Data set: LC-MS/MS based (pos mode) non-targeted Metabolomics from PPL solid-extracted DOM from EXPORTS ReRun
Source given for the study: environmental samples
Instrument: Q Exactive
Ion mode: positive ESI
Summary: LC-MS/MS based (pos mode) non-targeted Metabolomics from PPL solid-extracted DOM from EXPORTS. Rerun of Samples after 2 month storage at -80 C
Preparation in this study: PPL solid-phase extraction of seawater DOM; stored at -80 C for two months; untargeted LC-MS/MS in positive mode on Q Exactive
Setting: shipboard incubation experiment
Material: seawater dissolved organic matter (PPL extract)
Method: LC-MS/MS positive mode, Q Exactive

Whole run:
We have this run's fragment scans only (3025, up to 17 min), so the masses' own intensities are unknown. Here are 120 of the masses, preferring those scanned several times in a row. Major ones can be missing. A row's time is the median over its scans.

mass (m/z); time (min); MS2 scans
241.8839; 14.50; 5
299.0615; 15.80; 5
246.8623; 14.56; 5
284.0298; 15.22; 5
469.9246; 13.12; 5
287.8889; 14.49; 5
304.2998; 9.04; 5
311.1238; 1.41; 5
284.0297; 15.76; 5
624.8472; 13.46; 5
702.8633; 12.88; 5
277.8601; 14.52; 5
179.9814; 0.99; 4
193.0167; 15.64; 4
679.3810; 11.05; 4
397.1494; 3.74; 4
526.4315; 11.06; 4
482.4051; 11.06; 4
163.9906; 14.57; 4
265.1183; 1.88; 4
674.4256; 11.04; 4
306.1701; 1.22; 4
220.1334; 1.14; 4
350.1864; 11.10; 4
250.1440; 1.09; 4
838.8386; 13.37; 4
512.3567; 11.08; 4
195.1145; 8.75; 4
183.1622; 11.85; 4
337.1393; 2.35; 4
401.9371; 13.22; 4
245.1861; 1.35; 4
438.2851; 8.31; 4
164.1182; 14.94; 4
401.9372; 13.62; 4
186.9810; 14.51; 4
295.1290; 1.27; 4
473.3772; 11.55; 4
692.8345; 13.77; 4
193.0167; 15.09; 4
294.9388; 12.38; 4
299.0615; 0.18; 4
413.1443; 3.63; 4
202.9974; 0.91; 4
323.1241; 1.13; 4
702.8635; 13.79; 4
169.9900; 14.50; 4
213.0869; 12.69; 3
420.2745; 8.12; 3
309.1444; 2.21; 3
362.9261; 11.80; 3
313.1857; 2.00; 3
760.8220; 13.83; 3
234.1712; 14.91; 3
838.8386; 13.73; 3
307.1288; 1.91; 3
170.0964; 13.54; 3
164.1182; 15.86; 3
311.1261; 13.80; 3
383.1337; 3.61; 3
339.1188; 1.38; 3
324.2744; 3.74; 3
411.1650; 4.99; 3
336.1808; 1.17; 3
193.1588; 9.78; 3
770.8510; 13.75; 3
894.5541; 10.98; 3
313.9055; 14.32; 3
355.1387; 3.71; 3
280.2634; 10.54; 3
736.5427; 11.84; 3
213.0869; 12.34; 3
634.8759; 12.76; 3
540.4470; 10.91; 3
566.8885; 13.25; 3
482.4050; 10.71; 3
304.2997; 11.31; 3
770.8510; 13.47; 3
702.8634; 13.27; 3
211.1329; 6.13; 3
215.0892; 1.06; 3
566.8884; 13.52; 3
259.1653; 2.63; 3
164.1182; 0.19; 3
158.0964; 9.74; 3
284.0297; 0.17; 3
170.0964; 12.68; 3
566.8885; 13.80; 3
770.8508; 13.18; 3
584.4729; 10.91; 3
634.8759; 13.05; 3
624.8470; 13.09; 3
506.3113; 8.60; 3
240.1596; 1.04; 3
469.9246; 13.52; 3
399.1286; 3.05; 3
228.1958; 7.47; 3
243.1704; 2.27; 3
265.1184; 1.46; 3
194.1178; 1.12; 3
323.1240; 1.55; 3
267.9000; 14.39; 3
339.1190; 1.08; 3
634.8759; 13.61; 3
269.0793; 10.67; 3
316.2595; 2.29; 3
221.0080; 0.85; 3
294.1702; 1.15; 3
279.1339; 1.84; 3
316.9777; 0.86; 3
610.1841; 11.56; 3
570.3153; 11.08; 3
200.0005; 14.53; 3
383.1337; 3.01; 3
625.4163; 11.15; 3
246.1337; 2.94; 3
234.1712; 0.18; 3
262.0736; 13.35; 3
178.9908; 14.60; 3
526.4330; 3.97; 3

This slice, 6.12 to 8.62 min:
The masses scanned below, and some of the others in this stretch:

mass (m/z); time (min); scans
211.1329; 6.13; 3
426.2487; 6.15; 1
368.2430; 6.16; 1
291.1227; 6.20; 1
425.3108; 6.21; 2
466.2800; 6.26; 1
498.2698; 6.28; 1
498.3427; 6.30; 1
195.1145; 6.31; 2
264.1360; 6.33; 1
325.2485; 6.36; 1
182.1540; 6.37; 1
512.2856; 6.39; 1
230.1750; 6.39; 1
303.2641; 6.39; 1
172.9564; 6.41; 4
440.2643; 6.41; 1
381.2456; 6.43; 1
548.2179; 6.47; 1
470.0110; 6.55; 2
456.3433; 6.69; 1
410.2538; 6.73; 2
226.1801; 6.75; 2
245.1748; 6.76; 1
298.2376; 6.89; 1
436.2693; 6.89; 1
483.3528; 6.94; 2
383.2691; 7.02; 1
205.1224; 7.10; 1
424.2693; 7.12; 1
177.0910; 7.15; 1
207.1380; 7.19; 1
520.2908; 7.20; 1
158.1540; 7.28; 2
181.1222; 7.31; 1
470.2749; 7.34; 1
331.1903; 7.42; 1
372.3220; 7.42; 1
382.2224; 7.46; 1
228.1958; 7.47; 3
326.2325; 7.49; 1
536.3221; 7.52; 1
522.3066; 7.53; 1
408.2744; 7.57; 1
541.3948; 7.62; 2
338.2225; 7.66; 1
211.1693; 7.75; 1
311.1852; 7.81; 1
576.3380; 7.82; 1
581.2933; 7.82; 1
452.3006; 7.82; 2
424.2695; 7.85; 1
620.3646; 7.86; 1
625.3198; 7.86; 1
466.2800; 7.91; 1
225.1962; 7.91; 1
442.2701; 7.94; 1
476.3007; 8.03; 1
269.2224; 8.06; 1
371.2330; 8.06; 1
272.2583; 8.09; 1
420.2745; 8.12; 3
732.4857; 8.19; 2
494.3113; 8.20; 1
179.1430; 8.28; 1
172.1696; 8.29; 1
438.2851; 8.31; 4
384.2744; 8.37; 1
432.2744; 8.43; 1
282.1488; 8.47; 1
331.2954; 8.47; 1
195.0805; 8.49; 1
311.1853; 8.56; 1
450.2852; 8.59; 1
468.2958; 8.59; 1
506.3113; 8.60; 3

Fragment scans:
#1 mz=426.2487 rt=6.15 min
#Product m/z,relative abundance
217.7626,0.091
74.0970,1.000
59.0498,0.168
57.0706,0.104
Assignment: Small ions: 74.0970 C4H12N+. Candidate ion formulas, none certain: C22H36NO7+ 0.32.

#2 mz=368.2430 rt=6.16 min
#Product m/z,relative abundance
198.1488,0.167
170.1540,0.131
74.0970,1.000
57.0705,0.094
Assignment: Best ion formula, uncertain: C20H34NO5+.
Peaks: 57.0705 C4H9+; 74.0970 C4H12N+; 170.1540 C10H20NO+ (loss of C10H14O4); 198.1488 C11H20NO2+ (loss of C9H14O3)

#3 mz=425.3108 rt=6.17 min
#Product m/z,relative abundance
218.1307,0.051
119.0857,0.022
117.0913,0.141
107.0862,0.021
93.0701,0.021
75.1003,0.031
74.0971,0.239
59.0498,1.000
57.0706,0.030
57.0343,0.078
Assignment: Tentatively CC(O)COCC(C)OCC(C)OCC(C)OCC(C)OCC(C)OCC(C)O or a related isomer (C21H44O8, [M+H]+). Likely class: Organooxygen compounds.
Peaks: 57.0343 C3H5O+; 59.0498 C3H7O+; 117.0913 C6H13O2+

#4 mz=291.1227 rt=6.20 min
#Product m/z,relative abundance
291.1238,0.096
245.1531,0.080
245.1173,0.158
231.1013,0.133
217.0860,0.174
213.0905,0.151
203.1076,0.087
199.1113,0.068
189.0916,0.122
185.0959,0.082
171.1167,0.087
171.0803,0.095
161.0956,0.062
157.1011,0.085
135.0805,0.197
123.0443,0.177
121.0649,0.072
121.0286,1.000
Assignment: C16H19O5+; most likely C16H18O5 as [M+H]+. No structure assigned.
Peaks: 121.0286 C7H5O2+ (loss of C9H14O3); 121.0649 C8H9O+ (loss of C8H10O4); 123.0443 C7H7O2+ (loss of C9H12O3); 135.0805 C9H11O+ (loss of C7H8O4); 157.1011 C12H13+ (loss of C4H6O5); 161.0956 C11H13O+ (loss of C5H6O4); 171.0803 C12H11O+ (loss of C4H8O4); 171.1167 C13H15+ (loss of C3H4O5); 185.0959 C13H13O+ (loss of C3H6O4); 189.0916 C12H13O2+ (loss of C4H6O3); 199.1113 C14H15O+ (loss of C2H4O4); 203.1076 C13H15O2+ (loss of C3H4O3); 217.0860 C13H13O3+ (loss of C3H6O2); 231.1013 C14H15O3+ (loss of C2H4O2); 245.1173 C15H17O3+ (loss of CH2O2); 291.1238 precursor

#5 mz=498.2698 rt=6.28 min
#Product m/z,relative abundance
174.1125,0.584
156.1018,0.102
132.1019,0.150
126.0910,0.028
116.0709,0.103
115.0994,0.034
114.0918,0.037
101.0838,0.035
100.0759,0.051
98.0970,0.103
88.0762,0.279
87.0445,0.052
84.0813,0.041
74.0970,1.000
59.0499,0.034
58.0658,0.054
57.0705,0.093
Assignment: Candidate ion formulas, none certain: C25H40NO9+ 0.81. Assuming C25H40NO9+: assigned ions: 174.1125 C8H16NO3+, 156.1018 C8H14NO2+, 87.0445 C4H7O2+, 57.0705 C4H9+.

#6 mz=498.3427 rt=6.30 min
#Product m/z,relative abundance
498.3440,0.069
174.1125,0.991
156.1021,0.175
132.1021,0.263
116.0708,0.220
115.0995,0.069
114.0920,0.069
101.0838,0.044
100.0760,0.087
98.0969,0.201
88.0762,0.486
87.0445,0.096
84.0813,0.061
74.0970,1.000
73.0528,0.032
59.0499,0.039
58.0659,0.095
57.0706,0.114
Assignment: Candidate ion formulas, none certain: C27H48NO7+ 0.77. Assuming C27H48NO7+: peaks explained: 174.1125 C8H16NO3+, 156.1021 C8H14NO2+, 132.1021 C6H14NO2+, 116.0708 C5H10NO2+, 114.0920 C6H12NO+, 100.0760 C5H10NO+, 98.0969 C6H12N+, 88.0762 C4H10NO+, 87.0445 C4H7O2+, 84.0813 C5H10N+, 74.0970 C4H12N+, 58.0659 C3H8N+, 57.0706 C4H9+.

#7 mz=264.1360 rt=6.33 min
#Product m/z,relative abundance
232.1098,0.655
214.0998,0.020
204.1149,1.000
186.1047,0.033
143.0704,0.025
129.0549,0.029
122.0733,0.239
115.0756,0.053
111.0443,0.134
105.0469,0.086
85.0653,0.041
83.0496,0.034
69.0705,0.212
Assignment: Best ion formula, uncertain: C12H23ClNO3+.
Peaks: 69.0705 C5H9+ (loss of C7H14ClNO3); 85.0653 C5H9O+ (loss of C7H14ClNO2); 105.0469 C5H10Cl+ (loss of C7H13NO3); 111.0443 C6H7O2+; 115.0756 C6H11O2+ (loss of C6H12ClNO); 122.0733 C5H13ClN+ (loss of C7H10O3); 204.1149 C10H19ClNO+ (loss of C2H4O2); 232.1098 C11H19ClNO2+ (loss of CH4O)

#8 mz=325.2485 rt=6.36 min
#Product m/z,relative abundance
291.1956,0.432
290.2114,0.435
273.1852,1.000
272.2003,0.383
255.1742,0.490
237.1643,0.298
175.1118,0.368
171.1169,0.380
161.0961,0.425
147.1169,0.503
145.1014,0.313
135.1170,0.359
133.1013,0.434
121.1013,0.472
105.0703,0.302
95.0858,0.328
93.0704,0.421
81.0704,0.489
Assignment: Ion formula C18H33N2O3+; adduct and structure open. This scan alone may not settle the call.
Peaks: 81.0704 C6H9+; 93.0704 C7H9+; 95.0858 C7H11+; 105.0703 C8H9+; 121.1013 C9H13+; 133.1013 C10H13+ (loss of C8H20N2O3); 135.1170 C10H15+ (loss of C8H18N2O3); 145.1014 C11H13+; 147.1169 C11H15+ (loss of C7H18N2O3); 161.0961 C11H13O+; 171.1169 C13H15+; 175.1118 C12H15O+; 290.2114 C18H28NO2+ (loss of H2O + NH3)

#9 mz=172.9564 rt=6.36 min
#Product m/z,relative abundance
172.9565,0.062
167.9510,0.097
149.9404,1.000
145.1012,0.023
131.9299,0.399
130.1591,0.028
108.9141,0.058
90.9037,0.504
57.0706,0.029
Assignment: Reads as inorganic or metal-containing ion.

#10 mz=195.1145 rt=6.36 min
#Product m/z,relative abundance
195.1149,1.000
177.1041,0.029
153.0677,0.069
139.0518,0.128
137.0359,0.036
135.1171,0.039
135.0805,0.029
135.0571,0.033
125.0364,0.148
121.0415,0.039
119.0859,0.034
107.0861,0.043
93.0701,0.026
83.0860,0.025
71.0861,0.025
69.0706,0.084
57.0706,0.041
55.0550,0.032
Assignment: Tentatively Octylphosphonic acid, CCCCCCCCP(=O)(O)O or a related isomer (C8H19O3P, [M+H]+).
Peaks: 55.0550 C4H7+; 57.0706 C4H9+ (loss of C4H11O3P); 69.0706 C5H9+; 71.0861 C5H11+ (loss of C3H9O3P); 83.0860 C6H11+; 93.0701 C7H9+; 107.0861 C8H11+; 125.0364 C3H10O3P+ (loss of C5H10); 137.0359 C4H10O3P+ (loss of C4H10); 139.0518 C4H12O3P+ (loss of C4H8); 153.0677 C5H14O3P+ (loss of C3H6); 195.1149 precursor
Structure candidates for C8H19O3P [M+H]+, most likely first: Octylphosphonic acid, CCCCCCCCP(=O)(O)O 27%; other 73%

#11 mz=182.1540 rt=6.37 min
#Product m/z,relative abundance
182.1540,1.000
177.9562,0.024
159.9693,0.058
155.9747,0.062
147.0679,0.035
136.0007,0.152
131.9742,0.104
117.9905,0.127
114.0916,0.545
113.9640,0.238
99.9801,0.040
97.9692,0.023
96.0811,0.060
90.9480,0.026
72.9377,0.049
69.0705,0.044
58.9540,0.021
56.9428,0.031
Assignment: Ion formula C11H20NO+; adduct and structure open.

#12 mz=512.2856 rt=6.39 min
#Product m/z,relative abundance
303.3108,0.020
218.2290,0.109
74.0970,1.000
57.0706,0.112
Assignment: Best ion formula, uncertain: C26H42NO9+. This ion alone may not settle the call.
Peaks: 57.0706 C4H9+; 74.0970 C4H12N+

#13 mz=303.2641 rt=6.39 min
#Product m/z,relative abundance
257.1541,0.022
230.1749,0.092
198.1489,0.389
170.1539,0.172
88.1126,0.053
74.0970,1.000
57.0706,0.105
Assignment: Ion formula C16H35N2O3+; adduct and structure open. This ion alone may not settle the call.
Peaks: 57.0706 C4H9+; 74.0970 C4H12N+; 88.1126 C5H14N+; 170.1539 C10H20NO+ (loss of C6H15NO2); 230.1749 C12H24NO3+ (loss of C4H11N)

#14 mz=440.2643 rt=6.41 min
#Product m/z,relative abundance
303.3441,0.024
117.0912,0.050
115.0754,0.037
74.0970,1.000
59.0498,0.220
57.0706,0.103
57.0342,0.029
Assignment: Best ion formula, uncertain: C23H38NO7+. This ion alone may not settle the call.
Peaks: 57.0706 C4H9+; 59.0498 C3H7O+; 74.0970 C4H12N+; 117.0912 C6H13O2+

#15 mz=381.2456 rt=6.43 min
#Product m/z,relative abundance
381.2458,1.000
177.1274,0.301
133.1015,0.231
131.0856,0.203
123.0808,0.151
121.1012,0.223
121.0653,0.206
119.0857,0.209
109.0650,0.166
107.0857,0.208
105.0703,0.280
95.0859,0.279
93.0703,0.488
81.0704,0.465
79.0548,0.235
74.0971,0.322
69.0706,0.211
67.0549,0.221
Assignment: Small ions: 133.1015 C10H13+, 131.0856 C10H11+, 123.0808 C8H11O+, 121.1012 C9H13+, 121.0653 C8H9O+, 119.0857 C9H11+, 109.0650 C7H9O+, 107.0857 C8H11+, 105.0703 C8H9+, 95.0859 C7H11+, 93.0703 C7H9+, 81.0704 C6H9+, 79.0548 C6H7+, 74.0971 C4H12N+, 67.0549 C5H7+.

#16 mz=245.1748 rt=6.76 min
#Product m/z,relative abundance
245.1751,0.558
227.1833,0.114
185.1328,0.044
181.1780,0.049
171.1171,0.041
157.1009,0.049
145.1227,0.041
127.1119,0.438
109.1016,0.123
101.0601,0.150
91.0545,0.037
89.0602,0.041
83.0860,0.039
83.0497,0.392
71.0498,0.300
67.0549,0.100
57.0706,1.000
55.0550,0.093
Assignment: Ion formula C13H25O4+; adduct and structure open. Likely class: Fatty Acyls.
Peaks: 55.0550 C4H7+ (loss of C9H18O4); 57.0706 C4H9+ (loss of C9H16O4); 67.0549 C5H7+ (loss of C8H18O4); 71.0498 C4H7O+ (loss of C9H18O3); 83.0497 C5H7O+ (loss of C8H18O3); 89.0602 C4H9O2+ (loss of C9H16O2); 101.0601 C5H9O2+ (loss of C8H16O2); 109.1016 C8H13+ (loss of C5H12O4); 127.1119 C8H15O+ (loss of C5H10O3); 145.1227 C8H17O2+ (loss of C5H8O2); 157.1009 C12H13+; 245.1751 precursor

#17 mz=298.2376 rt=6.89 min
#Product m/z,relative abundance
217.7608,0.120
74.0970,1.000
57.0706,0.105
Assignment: Ion formula C17H32NO3+; adduct and structure open.
Peaks: 57.0706 C4H9+; 74.0970 C4H12N+

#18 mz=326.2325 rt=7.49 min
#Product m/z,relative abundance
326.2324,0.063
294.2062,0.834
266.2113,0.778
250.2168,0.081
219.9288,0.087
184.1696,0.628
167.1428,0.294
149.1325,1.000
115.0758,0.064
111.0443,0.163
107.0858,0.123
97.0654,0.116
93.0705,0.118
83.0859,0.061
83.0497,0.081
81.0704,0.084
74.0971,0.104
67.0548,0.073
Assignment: Ion formula C18H32NO4+; adduct and structure open.
Peaks: 67.0548 C5H7+; 74.0971 C4H12N+; 81.0704 C6H9+; 83.0497 C5H7O+; 83.0859 C6H11+; 93.0705 C7H9+; 97.0654 C6H9O+; 107.0858 C8H11+; 111.0443 C6H7O2+; 115.0758 C6H11O2+; 149.1325 C11H17+ (loss of C7H15NO4); 167.1428 C11H19O+ (loss of C7H13NO3); 184.1696 C11H22NO+ (loss of C7H10O3); 250.2168 C16H28NO+ (loss of C2H4O3); 266.2113 C16H28NO2+ (loss of C2H4O2); 294.2062 C17H28NO3+ (loss of CH4O); 326.2324 precursor

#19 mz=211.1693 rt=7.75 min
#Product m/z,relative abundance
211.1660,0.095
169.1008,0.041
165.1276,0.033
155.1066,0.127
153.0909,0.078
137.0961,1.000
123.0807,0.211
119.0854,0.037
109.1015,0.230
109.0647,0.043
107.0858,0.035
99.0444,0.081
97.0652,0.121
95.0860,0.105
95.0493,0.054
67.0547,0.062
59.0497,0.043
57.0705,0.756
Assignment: C13H23O2+; most likely C13H22O2 as [M+H]+. No structure assigned.
Peaks: 57.0705 C4H9+ (loss of C9H14O2); 59.0497 C3H7O+ (loss of C10H16O); 67.0547 C5H7+ (loss of C8H16O2); 95.0493 C6H7O+ (loss of C7H16O); 95.0860 C7H11+ (loss of C6H12O2); 97.0652 C6H9O+ (loss of C7H14O); 99.0444 C5H7O2+ (loss of C8H16); 109.0647 C7H9O+ (loss of C6H14O); 109.1015 C8H13+ (loss of C5H10O2); 123.0807 C8H11O+ (loss of C5H12O); 137.0961 C9H13O+ (loss of C4H10O); 153.0909 C9H13O2+ (loss of C4H10); 155.1066 C9H15O2+ (loss of C4H8)

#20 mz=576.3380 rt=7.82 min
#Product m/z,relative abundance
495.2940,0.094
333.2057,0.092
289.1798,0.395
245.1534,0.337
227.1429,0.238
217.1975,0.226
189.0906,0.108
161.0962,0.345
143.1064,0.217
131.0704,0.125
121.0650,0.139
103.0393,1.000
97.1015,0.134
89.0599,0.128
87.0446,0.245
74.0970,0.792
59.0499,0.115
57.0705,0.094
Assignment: Ion formula C28H50NO11+; adduct and structure open.
Peaks: 57.0705 C4H9+; 59.0499 C3H7O+; 87.0446 C4H7O2+; 89.0599 C4H9O2+; 97.1015 C7H13+; 103.0393 C4H7O3+; 121.0650 C8H9O+; 131.0704 C6H11O3+; 143.1064 C8H15O2+; 161.0962 C11H13O+; 189.0906 C12H13O2+; 227.1429 C16H19O+; 245.1534 C16H21O2+; 289.1798 C18H25O3+

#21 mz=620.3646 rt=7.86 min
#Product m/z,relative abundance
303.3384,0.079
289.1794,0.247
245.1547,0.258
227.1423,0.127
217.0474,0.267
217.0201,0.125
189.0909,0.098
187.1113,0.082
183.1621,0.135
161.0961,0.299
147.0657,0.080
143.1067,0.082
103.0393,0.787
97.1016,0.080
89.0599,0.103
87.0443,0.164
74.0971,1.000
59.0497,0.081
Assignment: Ion formula C30H54NO12+; adduct and structure open. Likely class: Benzene and substituted derivatives.
Peaks: 59.0497 C3H7O+; 87.0443 C4H7O2+; 89.0599 C4H9O2+; 97.1016 C7H13+; 103.0393 C4H7O3+; 143.1067 C8H15O2+; 147.0657 C6H11O4+; 161.0961 C11H13O+; 187.1113 C13H15O+; 189.0909 C12H13O2+; 245.1547 C16H21O2+

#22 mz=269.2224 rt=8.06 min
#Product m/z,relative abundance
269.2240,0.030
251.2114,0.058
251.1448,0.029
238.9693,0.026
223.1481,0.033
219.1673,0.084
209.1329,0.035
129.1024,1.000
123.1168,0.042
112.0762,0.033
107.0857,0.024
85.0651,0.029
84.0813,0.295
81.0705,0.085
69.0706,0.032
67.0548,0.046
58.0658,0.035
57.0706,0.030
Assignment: Ion formula C15H29N2O2+; adduct and structure open. Likely class: Carboxylic acids and derivatives.
Peaks: 67.0548 C5H7+; 81.0705 C6H9+ (loss of C9H20N2O2); 84.0813 C5H10N+ (loss of C10H19NO2); 123.1168 C9H15+ (loss of C6H14N2O2); 129.1024 C6H13N2O+ (loss of C9H16O); 269.2240 precursor
Structure candidates, most likely first: Caprolactin A, CC(C)CCCCCC(=O)NC1CCCCNC1=O as [M+H]+ 11%; Lys-C9:0, CCCCCCCCC(=O)NC(CCCCN)C(=O)O as [M+H-H2O]+ (in silico) 10%; Caprolactin B, CCC(C)CCCCC(=O)NC1CCCCNC1=O as [M+H]+ 4%; other 75%

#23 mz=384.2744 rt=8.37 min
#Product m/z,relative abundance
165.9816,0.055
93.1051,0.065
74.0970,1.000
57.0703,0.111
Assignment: Ion formula C21H38NO5+; adduct and structure open.
Peaks: 57.0703 C4H9+; 74.0970 C4H12N+

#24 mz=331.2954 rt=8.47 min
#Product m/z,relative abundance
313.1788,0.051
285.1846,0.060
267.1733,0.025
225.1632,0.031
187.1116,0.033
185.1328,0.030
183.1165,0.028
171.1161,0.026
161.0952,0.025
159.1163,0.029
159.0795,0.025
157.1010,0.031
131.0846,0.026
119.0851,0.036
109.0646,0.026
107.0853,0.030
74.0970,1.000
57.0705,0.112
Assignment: Ion formula C18H39N2O3+; adduct and structure open. This ion alone may not settle the call.
Peaks: 57.0705 C4H9+; 74.0970 C4H12N+

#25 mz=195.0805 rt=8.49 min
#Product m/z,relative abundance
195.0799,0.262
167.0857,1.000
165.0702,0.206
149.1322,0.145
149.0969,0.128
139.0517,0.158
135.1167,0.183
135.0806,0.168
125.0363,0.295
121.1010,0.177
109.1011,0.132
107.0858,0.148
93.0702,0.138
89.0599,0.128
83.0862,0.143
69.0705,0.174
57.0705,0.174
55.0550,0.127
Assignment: Ion formula C14H11O+; adduct and structure open.

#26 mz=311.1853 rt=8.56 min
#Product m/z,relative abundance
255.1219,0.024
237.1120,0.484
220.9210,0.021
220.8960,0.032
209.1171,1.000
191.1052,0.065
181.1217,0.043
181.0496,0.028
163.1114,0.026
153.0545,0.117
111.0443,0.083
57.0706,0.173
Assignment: C17H27O5+; most likely C17H26O5 as [M+H]+. No structure assigned.
Peaks: 57.0706 C4H9+; 111.0443 C6H7O2+; 153.0545 C8H9O3+ (loss of C9H18O2); 209.1171 C12H17O3+ (loss of C5H10O2); 237.1120 C13H17O4+ (loss of C4H10O)

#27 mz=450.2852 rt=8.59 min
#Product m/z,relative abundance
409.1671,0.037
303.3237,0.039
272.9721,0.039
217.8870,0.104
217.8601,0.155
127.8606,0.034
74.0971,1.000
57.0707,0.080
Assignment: Best ion formula, uncertain: C25H40NO6+. This scan alone may not settle the call.
Peaks: 57.0707 C4H9+; 74.0971 C4H12N+

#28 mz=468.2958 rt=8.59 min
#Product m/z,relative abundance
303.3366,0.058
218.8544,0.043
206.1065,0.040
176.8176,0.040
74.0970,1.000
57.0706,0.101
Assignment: Best ion formula, uncertain: C25H42NO7+. This ion alone may not settle the call.
Peaks: 57.0706 C4H9+; 74.0970 C4H12N+

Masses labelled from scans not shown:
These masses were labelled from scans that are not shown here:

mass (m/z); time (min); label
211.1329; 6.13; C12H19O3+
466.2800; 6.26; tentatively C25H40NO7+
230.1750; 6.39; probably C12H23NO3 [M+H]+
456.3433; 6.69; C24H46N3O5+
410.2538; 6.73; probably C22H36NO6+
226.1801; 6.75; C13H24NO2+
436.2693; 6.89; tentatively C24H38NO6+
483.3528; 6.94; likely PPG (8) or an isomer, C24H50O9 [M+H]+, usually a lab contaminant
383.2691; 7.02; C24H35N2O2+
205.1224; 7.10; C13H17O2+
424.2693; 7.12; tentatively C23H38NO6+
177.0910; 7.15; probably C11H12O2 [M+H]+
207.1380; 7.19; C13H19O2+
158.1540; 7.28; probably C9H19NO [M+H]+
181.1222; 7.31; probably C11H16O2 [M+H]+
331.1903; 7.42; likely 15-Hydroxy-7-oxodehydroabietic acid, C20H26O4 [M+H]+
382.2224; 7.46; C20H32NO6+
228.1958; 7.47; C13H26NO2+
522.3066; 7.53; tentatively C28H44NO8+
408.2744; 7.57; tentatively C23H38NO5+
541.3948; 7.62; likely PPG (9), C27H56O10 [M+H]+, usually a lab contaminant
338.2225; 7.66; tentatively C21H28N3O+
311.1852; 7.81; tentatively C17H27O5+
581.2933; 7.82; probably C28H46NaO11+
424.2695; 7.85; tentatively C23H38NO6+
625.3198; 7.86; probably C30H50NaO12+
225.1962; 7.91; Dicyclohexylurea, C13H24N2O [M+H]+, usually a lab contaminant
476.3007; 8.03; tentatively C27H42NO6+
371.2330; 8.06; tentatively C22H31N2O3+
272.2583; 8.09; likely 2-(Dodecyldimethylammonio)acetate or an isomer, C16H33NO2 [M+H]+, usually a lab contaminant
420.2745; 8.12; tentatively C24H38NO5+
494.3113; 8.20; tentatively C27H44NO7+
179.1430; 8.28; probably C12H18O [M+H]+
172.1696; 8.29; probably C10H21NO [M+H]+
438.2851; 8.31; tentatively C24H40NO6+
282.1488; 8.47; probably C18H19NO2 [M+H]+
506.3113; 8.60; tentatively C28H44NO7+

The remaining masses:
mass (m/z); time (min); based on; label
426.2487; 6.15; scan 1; unlabelled
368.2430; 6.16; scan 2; tentatively C20H34NO5+
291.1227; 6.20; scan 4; probably C16H18O5 [M+H]+
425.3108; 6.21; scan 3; tentatively CC(O)COCC(C)OCC(C)OCC(C)OCC(C)OCC(C)OCC(C)O or an isomer, C21H44O8 [M+H]+, usually a lab contaminant
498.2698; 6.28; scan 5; unlabelled
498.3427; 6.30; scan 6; unlabelled
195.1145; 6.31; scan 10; tentatively Octylphosphonic acid or an isomer, C8H19O3P [M+H]+, usually a lab contaminant
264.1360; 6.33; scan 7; tentatively C12H23ClNO3+
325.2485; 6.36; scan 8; probably C18H33N2O3+
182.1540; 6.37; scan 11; probably C11H20NO+
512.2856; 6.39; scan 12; tentatively C26H42NO9+
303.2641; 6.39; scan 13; probably C16H35N2O3+
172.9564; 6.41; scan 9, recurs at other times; probably an inorganic or metal-containing ion (perhaps background, or a peak's tail)
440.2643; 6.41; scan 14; tentatively C23H38NO7+
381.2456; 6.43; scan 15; unlabelled
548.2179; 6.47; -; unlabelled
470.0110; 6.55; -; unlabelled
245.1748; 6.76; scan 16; C13H25O4+
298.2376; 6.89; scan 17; C17H32NO3+
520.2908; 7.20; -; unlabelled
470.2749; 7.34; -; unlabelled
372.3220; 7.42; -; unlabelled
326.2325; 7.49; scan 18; C18H32NO4+
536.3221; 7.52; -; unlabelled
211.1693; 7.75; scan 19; probably C13H22O2 [M+H]+
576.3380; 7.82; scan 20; C28H50NO11+
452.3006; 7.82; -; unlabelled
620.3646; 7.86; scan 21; C30H54NO12+
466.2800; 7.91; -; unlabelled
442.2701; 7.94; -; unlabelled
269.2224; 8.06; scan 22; C15H29N2O2+
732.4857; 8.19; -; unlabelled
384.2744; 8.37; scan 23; C21H38NO5+
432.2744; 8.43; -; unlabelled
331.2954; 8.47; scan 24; probably C18H39N2O3+
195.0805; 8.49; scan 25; probably C14H11O+
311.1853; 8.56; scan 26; probably C17H26O5 [M+H]+
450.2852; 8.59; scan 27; tentatively C25H40NO6+
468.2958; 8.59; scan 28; tentatively C25H42NO7+